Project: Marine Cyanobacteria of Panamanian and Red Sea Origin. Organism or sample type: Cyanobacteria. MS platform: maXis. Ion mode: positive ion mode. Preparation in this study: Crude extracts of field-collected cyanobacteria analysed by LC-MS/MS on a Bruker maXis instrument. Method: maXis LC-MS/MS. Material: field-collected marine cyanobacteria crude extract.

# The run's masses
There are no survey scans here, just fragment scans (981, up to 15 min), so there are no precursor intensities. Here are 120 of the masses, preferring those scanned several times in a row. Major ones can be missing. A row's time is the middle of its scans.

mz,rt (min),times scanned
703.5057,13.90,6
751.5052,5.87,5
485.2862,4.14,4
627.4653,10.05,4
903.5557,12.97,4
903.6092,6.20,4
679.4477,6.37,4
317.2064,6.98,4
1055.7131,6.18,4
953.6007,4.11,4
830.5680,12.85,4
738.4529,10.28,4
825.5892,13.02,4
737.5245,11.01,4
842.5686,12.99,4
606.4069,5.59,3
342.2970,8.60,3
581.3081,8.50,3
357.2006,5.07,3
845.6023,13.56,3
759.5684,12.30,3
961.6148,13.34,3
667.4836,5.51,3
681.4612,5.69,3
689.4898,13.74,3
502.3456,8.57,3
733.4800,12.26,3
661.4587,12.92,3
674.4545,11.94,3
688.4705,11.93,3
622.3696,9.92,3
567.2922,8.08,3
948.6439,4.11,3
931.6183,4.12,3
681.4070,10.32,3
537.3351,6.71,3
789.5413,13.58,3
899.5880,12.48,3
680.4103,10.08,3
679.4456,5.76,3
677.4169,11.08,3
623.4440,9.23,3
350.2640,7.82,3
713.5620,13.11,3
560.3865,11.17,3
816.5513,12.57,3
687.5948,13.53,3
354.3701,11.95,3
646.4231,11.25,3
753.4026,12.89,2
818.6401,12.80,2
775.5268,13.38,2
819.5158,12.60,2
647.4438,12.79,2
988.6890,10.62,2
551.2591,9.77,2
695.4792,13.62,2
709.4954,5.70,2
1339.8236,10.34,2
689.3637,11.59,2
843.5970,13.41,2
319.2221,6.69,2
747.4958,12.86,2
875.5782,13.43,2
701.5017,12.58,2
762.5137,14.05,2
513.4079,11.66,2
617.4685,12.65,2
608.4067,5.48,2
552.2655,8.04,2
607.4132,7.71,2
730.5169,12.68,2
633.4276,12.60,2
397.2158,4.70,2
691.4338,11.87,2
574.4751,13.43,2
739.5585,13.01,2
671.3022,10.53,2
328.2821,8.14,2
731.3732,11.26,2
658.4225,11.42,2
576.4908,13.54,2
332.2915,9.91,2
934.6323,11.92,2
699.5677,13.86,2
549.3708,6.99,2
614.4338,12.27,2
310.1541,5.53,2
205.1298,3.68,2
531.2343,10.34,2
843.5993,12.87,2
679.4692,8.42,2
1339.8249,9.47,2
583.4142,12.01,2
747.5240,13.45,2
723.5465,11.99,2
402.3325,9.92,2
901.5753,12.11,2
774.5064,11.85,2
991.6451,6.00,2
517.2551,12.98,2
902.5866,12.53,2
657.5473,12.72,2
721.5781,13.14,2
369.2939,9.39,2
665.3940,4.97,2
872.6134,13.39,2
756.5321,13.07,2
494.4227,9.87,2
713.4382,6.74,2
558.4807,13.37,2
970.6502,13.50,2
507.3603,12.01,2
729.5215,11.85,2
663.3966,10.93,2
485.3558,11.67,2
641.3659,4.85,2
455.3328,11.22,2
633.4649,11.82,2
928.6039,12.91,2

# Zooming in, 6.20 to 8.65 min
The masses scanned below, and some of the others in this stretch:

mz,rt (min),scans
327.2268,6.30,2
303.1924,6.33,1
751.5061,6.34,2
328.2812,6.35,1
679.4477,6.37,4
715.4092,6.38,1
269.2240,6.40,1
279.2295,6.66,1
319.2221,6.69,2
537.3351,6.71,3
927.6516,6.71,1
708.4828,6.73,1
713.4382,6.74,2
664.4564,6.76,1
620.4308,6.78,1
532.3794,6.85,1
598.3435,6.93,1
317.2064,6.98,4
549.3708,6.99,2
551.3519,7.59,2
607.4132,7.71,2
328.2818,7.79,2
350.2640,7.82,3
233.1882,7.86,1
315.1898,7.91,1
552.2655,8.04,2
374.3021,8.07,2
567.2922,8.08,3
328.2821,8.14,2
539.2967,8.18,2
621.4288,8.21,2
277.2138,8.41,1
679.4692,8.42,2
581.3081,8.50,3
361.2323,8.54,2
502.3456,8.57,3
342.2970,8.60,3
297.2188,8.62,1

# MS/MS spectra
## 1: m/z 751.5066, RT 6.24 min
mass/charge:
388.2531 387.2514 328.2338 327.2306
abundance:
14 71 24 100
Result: Tentative composition C44H72NaO8+. (p = 0.85)

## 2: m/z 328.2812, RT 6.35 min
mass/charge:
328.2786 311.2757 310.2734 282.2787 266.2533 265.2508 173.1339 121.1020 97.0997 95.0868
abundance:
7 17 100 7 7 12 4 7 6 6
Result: C19H38NO3+; most likely C19H37NO3 as [M+H]+. No structure assigned. (p = 0.77).
Peaks:
- 310.2734: C19H36NO2+ (H2O lost)
- 282.2787: C18H36NO+ (CH2O2 lost)
- 265.2508: C18H33O+ (CH5NO2 lost)
- 173.1339: C13H17+
- 121.1020: C9H13+
- 97.0997: C7H13+
- 95.0868: C7H11+

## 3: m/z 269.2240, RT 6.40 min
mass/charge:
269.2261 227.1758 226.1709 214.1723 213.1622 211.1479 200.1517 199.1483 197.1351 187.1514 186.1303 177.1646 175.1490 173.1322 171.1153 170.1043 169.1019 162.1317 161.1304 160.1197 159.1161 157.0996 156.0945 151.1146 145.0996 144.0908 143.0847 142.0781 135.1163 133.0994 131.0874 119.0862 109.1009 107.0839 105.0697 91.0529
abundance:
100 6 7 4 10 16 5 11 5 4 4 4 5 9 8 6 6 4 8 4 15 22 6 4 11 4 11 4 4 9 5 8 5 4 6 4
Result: Tentative composition C20H29+. (p = 0.66).
Peaks:
- 269.2261: C20H29+ precursor
- 213.1622: C16H21+ (C4H8 lost)
- 211.1479: C16H19+ (C4H10 lost)
- 199.1483: C15H19+ (C5H10 lost)
- 177.1646: C13H21+ (C7H8 lost)
- 175.1490: C13H19+ (C7H10 lost)
- 173.1322: C13H17+ (C7H12 lost)
- 171.1153: C13H15+ (C7H14 lost)
- 169.1019: C13H13+ (C7H16 lost)
- 159.1161: C12H15+ (C8H14 lost)
- 157.0996: C12H13+ (C8H16 lost)
- 145.0996: C11H13+ (C9H16 lost)
- 143.0847: C11H11+ (C9H18 lost)
- 135.1163: C10H15+ (C10H14 lost)
- 133.0994: C10H13+ (C10H16 lost)
- 131.0874: C10H11+ (C10H18 lost)
- 119.0862: C9H11+ (C11H18 lost)
- 109.1009: C8H13+ (C12H16 lost)
- 107.0839: C8H11+ (C12H18 lost)
- 105.0697: C8H9+ (C12H20 lost)
- 91.0529: C7H7+ (C13H22 lost)

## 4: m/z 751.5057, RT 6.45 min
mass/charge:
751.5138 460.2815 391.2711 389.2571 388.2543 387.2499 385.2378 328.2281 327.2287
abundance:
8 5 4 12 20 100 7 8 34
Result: Tentative composition C44H72NaO8+. (p = 0.85).
Peaks:
- 751.5138: C44H72NaO8+ precursor
- 391.2711: C20H39O7+

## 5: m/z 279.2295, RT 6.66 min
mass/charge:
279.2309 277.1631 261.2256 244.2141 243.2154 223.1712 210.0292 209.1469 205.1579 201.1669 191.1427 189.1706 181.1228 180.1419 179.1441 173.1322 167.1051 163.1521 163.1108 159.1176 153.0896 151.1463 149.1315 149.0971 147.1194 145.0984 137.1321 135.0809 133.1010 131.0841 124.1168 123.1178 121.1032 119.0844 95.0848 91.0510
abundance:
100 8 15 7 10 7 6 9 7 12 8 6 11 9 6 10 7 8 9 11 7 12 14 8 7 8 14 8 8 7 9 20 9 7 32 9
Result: Tentative composition C18H31O2+.

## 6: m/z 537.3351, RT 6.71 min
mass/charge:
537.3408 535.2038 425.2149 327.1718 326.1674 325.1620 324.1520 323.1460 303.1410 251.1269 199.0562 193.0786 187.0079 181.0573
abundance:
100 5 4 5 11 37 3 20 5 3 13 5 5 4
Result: Tentative composition C28H50NaO8+. A better scan would help confirm this. (p = 0.60).
Peaks:
- 537.3408: C28H50NaO8+ precursor
- 425.2149: C20H34NaO8+ (C8H16 lost)
- 323.1460: C15H24NaO6+
Candidates for C28H50O8 [M+Na]+, with the chance of each:
- CC(C)(C)CC(C)(C)c1ccc(OCCOCCOCCOCCOCCOCCOCCO)cc1 34%
- something else 66%

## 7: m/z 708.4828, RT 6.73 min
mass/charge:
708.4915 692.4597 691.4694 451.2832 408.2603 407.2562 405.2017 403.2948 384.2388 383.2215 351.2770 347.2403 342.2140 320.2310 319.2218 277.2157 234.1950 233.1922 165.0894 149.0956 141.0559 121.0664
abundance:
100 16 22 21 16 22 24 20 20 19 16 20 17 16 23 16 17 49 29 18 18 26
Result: Tentative composition C36H70NO12+. A better scan would help confirm this. (p = 0.87).
Peaks:
- 708.4915: C36H70NO12+ precursor
- 692.4597: C35H66NO12+ (CH4 lost)
- 691.4694: C36H67O12+ (NH3 lost)
- 408.2603: C19H38NO8+
- 384.2388: C20H34NO6+
- 383.2215: C24H31O4+
- 342.2140: C14H32NO8+
- 277.2157: C18H29O2+
- 233.1922: C16H25O+
- 165.0894: C10H13O2+
- 149.0956: C10H13O+
- 141.0559: C7H9O3+
- 121.0664: C8H9O+

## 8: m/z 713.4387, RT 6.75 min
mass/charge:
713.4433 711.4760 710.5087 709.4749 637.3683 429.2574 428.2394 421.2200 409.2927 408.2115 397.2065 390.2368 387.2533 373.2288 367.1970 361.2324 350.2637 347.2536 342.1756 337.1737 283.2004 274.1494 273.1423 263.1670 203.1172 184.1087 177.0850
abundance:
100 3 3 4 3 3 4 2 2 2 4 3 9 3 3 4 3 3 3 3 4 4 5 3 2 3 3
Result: C36H66NaO12+; most likely C36H66O12 as [M+Na]+. No structure assigned. Another ion of the same compound would help confirm this. (p = 0.78).
Peaks:
- 713.4433: C36H66NaO12+ precursor
- 421.2200: C21H34NaO7+
- 397.2065: C17H33O10+
- 367.1970: C16H31O9+
- 361.2324: C20H34NaO4+
- 347.2536: C20H36NaO3+
- 283.2004: C18H28NaO+
- 263.1670: C16H23O3+

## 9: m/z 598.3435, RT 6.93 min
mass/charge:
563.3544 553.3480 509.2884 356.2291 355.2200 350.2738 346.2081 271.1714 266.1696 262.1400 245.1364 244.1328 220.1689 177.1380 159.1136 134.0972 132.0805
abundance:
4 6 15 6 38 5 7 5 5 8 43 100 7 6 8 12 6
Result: C33H48N3O7+; most likely C33H47N3O7 as [M+H]+. No structure assigned. (p = 0.86). Likely class: Peptidomimetics.
Peaks:
- 509.2884: C31H41O6+ (C2H7N3O lost)
- 355.2200: C18H31N2O5+
- 271.1714: C18H23O2+
- 266.1696: C10H24N3O5+
- 262.1400: C10H20N3O5+
- 244.1328: C15H18NO2+
- 220.1689: C14H22NO+
- 177.1380: C11H17N2+
- 159.1136: C7H15N2O2+
- 134.0972: C9H12N+
- 132.0805: C9H10N+
Candidates for C33H47N3O7 [M+H]+, with the chance of each:
- Yanucamide A, C#CCCCC1OC(=O)CCNC(=O)C(Cc2ccccc2)N(C)C(=O)C(C(C)C)OC(=O)C(C(C)C)NC(=O)C1(C)C 50%
- something else 50%

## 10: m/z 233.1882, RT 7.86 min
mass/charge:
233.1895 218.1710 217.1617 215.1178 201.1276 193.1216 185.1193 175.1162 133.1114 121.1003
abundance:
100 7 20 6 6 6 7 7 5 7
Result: Tentative composition C16H25O+. A better scan would help confirm this.

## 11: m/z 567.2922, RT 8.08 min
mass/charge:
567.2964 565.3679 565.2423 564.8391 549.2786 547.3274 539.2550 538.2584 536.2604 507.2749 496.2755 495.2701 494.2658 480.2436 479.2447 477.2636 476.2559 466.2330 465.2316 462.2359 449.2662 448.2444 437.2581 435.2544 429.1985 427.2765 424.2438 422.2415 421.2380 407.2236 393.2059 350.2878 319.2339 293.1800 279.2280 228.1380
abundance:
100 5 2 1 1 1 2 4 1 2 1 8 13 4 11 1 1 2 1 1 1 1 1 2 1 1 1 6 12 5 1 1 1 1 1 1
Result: C34H39N4O4+; most likely C34H38N4O4 as [M+H]+. No structure assigned. (p = 0.83). Likely class: Tetrapyrroles and derivatives.
Peaks:
- 567.2964: C34H39N4O4+ precursor
- 536.2604: C33H34N3O4+ (CH5N lost)
- 507.2749: C32H35N4O2+ (C2H4O2 lost)
- 494.2658: C33H36NO3+ (CH3N3O lost)
- 479.2447: C30H31N4O2+ (C4H8O2 lost)
- 477.2636: C31H33N4O+ (C3H6O3 lost)
- 465.2316: C29H29N4O2+ (C5H10O2 lost)
- 462.2359: C27H32N3O4+ (C7H7N lost)
- 448.2444: C28H34NO4+ (C6H5N3 lost)
- 435.2544: C29H31N4+ (C5H8O4 lost)
- 427.2765: C29H35N2O+ (C5H4N2O3 lost)
- 228.1380: C15H18NO+

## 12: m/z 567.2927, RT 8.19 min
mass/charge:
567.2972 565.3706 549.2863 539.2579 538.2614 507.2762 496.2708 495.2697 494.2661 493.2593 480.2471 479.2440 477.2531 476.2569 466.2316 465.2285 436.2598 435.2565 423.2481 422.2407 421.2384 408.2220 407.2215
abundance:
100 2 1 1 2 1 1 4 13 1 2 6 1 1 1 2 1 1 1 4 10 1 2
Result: C34H39N4O4+; most likely C34H38N4O4 as [M+H]+. No structure assigned. (p = 0.87). Likely class: Tetrapyrroles and derivatives.
Peaks:
- 567.2972: C34H39N4O4+ precursor
- 549.2863: C34H37N4O3+ (H2O lost)
- 507.2762: C32H35N4O2+ (C2H4O2 lost)
- 494.2661: C33H36NO3+ (CH3N3O lost)
- 493.2593: C31H33N4O2+ (C3H6O2 lost)
- 479.2440: C30H31N4O2+ (C4H8O2 lost)
- 465.2285: C29H29N4O2+ (C5H10O2 lost)
- 435.2565: C29H31N4+ (C5H8O4 lost)
- 421.2384: C28H29N4+ (C6H10O4 lost)

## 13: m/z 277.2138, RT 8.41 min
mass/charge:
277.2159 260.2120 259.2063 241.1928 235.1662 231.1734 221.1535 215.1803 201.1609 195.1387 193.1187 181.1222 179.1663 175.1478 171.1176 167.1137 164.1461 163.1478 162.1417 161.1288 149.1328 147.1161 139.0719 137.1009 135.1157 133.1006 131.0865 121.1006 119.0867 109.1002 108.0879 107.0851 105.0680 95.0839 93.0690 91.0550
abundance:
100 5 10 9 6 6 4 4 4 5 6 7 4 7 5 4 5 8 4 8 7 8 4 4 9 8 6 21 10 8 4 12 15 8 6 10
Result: Tentative composition C18H29O2+. (p = 0.85).
Peaks:
- 277.2159: C18H29O2+ precursor
- 259.2063: C18H27O+ (H2O lost)
- 241.1928: C18H25+ (2 H2O lost)
- 231.1734: C16H23O+ (C2H6O lost)
- 221.1535: C14H21O2+ (C4H8 lost)
- 215.1803: C16H23+ (C2H6O2 lost)
- 195.1387: C12H19O2+ (C6H10 lost)
- 181.1222: C11H17O2+ (C7H12 lost)
- 175.1478: C13H19+ (C5H10O2 lost)
- 163.1478: C12H19+ (C6H10O2 lost)
- 149.1328: C11H17+ (C7H12O2 lost)
- 147.1161: C11H15+ (C7H14O2 lost)
- 135.1157: C10H15+ (C8H14O2 lost)
- 133.1006: C10H13+ (C8H16O2 lost)
- 131.0865: C10H11+ (C8H18O2 lost)
- 121.1006: C9H13+ (C9H16O2 lost)
- 119.0867: C9H11+ (C9H18O2 lost)
- 109.1002: C8H13+ (C10H16O2 lost)
- 107.0851: C8H11+ (C10H18O2 lost)
- 105.0680: C8H9+ (C10H20O2 lost)
- 95.0839: C7H11+ (C11H18O2 lost)
- 93.0690: C7H9+ (C11H20O2 lost)
- 91.0550: C7H7+ (C11H22O2 lost)

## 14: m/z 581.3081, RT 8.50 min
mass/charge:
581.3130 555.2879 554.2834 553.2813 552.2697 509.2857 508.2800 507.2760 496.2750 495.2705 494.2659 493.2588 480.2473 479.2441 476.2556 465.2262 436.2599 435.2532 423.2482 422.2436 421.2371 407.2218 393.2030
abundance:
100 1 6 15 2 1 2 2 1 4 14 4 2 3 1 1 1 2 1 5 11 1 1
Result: C35H41N4O4+; most likely C35H40N4O4 as [M+H]+. No structure assigned. (p = 0.82).
Peaks:
- 581.3130: C35H41N4O4+ precursor
- 553.2813: C33H37N4O4+ (C2H4 lost)
- 508.2800: C34H38NO3+ (CH3N3O lost)
- 507.2760: C32H35N4O2+ (C3H6O2 lost)
- 494.2659: C33H36NO3+ (C2H5N3O lost)
- 493.2588: C31H33N4O2+ (C4H8O2 lost)
- 479.2441: C30H31N4O2+ (C5H10O2 lost)
- 465.2262: C29H29N4O2+ (C6H12O2 lost)

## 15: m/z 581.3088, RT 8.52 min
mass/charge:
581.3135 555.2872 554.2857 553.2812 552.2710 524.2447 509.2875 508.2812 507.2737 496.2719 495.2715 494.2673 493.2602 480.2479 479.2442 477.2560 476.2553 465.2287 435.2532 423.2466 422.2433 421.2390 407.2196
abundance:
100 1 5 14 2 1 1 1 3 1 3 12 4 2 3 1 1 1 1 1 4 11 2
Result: C35H41N4O4+; most likely C35H40N4O4 as [M+H]+. No structure assigned. (p = 0.82).
Peaks:
- 581.3135: C35H41N4O4+ precursor
- 553.2812: C33H37N4O4+ (C2H4 lost)
- 509.2875: C32H37N4O2+ (C3H4O2 lost)
- 508.2812: C34H38NO3+ (CH3N3O lost)
- 507.2737: C32H35N4O2+ (C3H6O2 lost)
- 494.2673: C33H36NO3+ (C2H5N3O lost)
- 493.2602: C31H33N4O2+ (C4H8O2 lost)
- 479.2442: C30H31N4O2+ (C5H10O2 lost)
- 477.2560: C32H33N2O2+ (C3H8N2O2 lost)

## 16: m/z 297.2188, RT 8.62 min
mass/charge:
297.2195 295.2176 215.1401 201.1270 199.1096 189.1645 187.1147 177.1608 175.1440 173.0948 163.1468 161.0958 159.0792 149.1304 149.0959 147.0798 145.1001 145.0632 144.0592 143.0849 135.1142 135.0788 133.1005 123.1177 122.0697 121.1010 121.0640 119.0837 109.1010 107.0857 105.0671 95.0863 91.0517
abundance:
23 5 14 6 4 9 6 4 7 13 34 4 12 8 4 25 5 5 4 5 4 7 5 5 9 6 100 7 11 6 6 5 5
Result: Composition C21H29O+; not identified further. (p = 1.00). Likely class: Steroids and steroid derivatives.
Peaks:
- 201.1270: C14H17O+ (C7H12 lost)
- 199.1096: C14H15O+ (C7H14 lost)
- 189.1645: C14H21+ (C7H8O lost)
- 173.0948: C12H13O+ (C9H16 lost)
- 163.1468: C12H19+ (C9H10O lost)
- 161.0958: C11H13O+ (C10H16 lost)
- 159.0792: C11H11O+ (C10H18 lost)
- 149.0959: C10H13O+ (C11H16 lost)
- 147.0798: C10H11O+ (C11H18 lost)
- 145.1001: C11H13+ (C10H16O lost)
- 145.0632: C10H9O+ (C11H20 lost)
- 143.0849: C11H11+ (C10H18O lost)
- 135.0788: C9H11O+ (C12H18 lost)
- 133.1005: C10H13+ (C11H16O lost)
- 123.1177: C9H15+ (C12H14O lost)
- 121.1010: C9H13+ (C12H16O lost)
- 121.0640: C8H9O+ (C13H20 lost)
- 119.0837: C9H11+ (C12H18O lost)
- 109.1010: C8H13+ (C13H16O lost)
- 107.0857: C8H11+ (C13H18O lost)
- 95.0863: C7H11+
Candidates, with the chance of each:
- CCC1(O)CCC2C3CCC4=CC(=O)C=CC4(C)C3CCC21C as [M+H-H2O]+ 11%
- CC=C1CCC2C3CCC4=CC(=O)C=CC4(C)C3CCC12C as [M+H]+ 7%
- 17beta-Hydroxy-7alpha,17-dimethylandrosta-1,4-dien-3-one, CC1CC2=CC(=O)C=CC2(C)C2CCC3(C)C(CCC3(C)O)C12 as [M+H-H2O]+ 5%
- something else 77%

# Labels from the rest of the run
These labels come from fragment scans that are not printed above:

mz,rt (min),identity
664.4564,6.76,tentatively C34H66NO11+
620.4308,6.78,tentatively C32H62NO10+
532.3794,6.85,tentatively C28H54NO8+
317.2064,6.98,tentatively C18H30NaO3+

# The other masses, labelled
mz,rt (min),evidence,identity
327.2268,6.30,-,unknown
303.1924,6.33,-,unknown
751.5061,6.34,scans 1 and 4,tentatively C44H72NaO8+
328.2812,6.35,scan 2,probably C19H37NO3 [M+H]+
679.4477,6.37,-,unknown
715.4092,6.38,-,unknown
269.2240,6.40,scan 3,tentatively C20H29+
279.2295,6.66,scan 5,tentatively C18H31O2+
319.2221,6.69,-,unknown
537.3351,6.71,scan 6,tentatively C28H50NaO8+
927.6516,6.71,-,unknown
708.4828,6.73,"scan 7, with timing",probably [M+NH4]+ of the molecule that gives 713.4382 (C36H66O12)
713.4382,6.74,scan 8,probably C36H66O12 [M+Na]+
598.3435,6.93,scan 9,probably C33H47N3O7 [M+H]+
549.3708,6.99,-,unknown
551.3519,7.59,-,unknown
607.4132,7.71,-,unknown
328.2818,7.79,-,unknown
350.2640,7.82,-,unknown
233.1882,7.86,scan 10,tentatively C16H25O+
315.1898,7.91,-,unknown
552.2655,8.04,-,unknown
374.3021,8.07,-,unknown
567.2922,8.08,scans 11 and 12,probably C34H38N4O4 [M+H]+
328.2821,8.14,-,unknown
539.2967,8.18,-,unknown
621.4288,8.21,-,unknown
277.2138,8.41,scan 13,tentatively C18H29O2+
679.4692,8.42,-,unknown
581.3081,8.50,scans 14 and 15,probably C35H40N4O4 [M+H]+
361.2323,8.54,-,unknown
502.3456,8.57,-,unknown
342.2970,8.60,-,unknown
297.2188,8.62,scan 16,C21H29O+

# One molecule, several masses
- At 6.74 min, 2 masses probably come from one molecule, C36H66O12: 713.4382 [M+Na]+ and 708.4828 [M+NH4]+.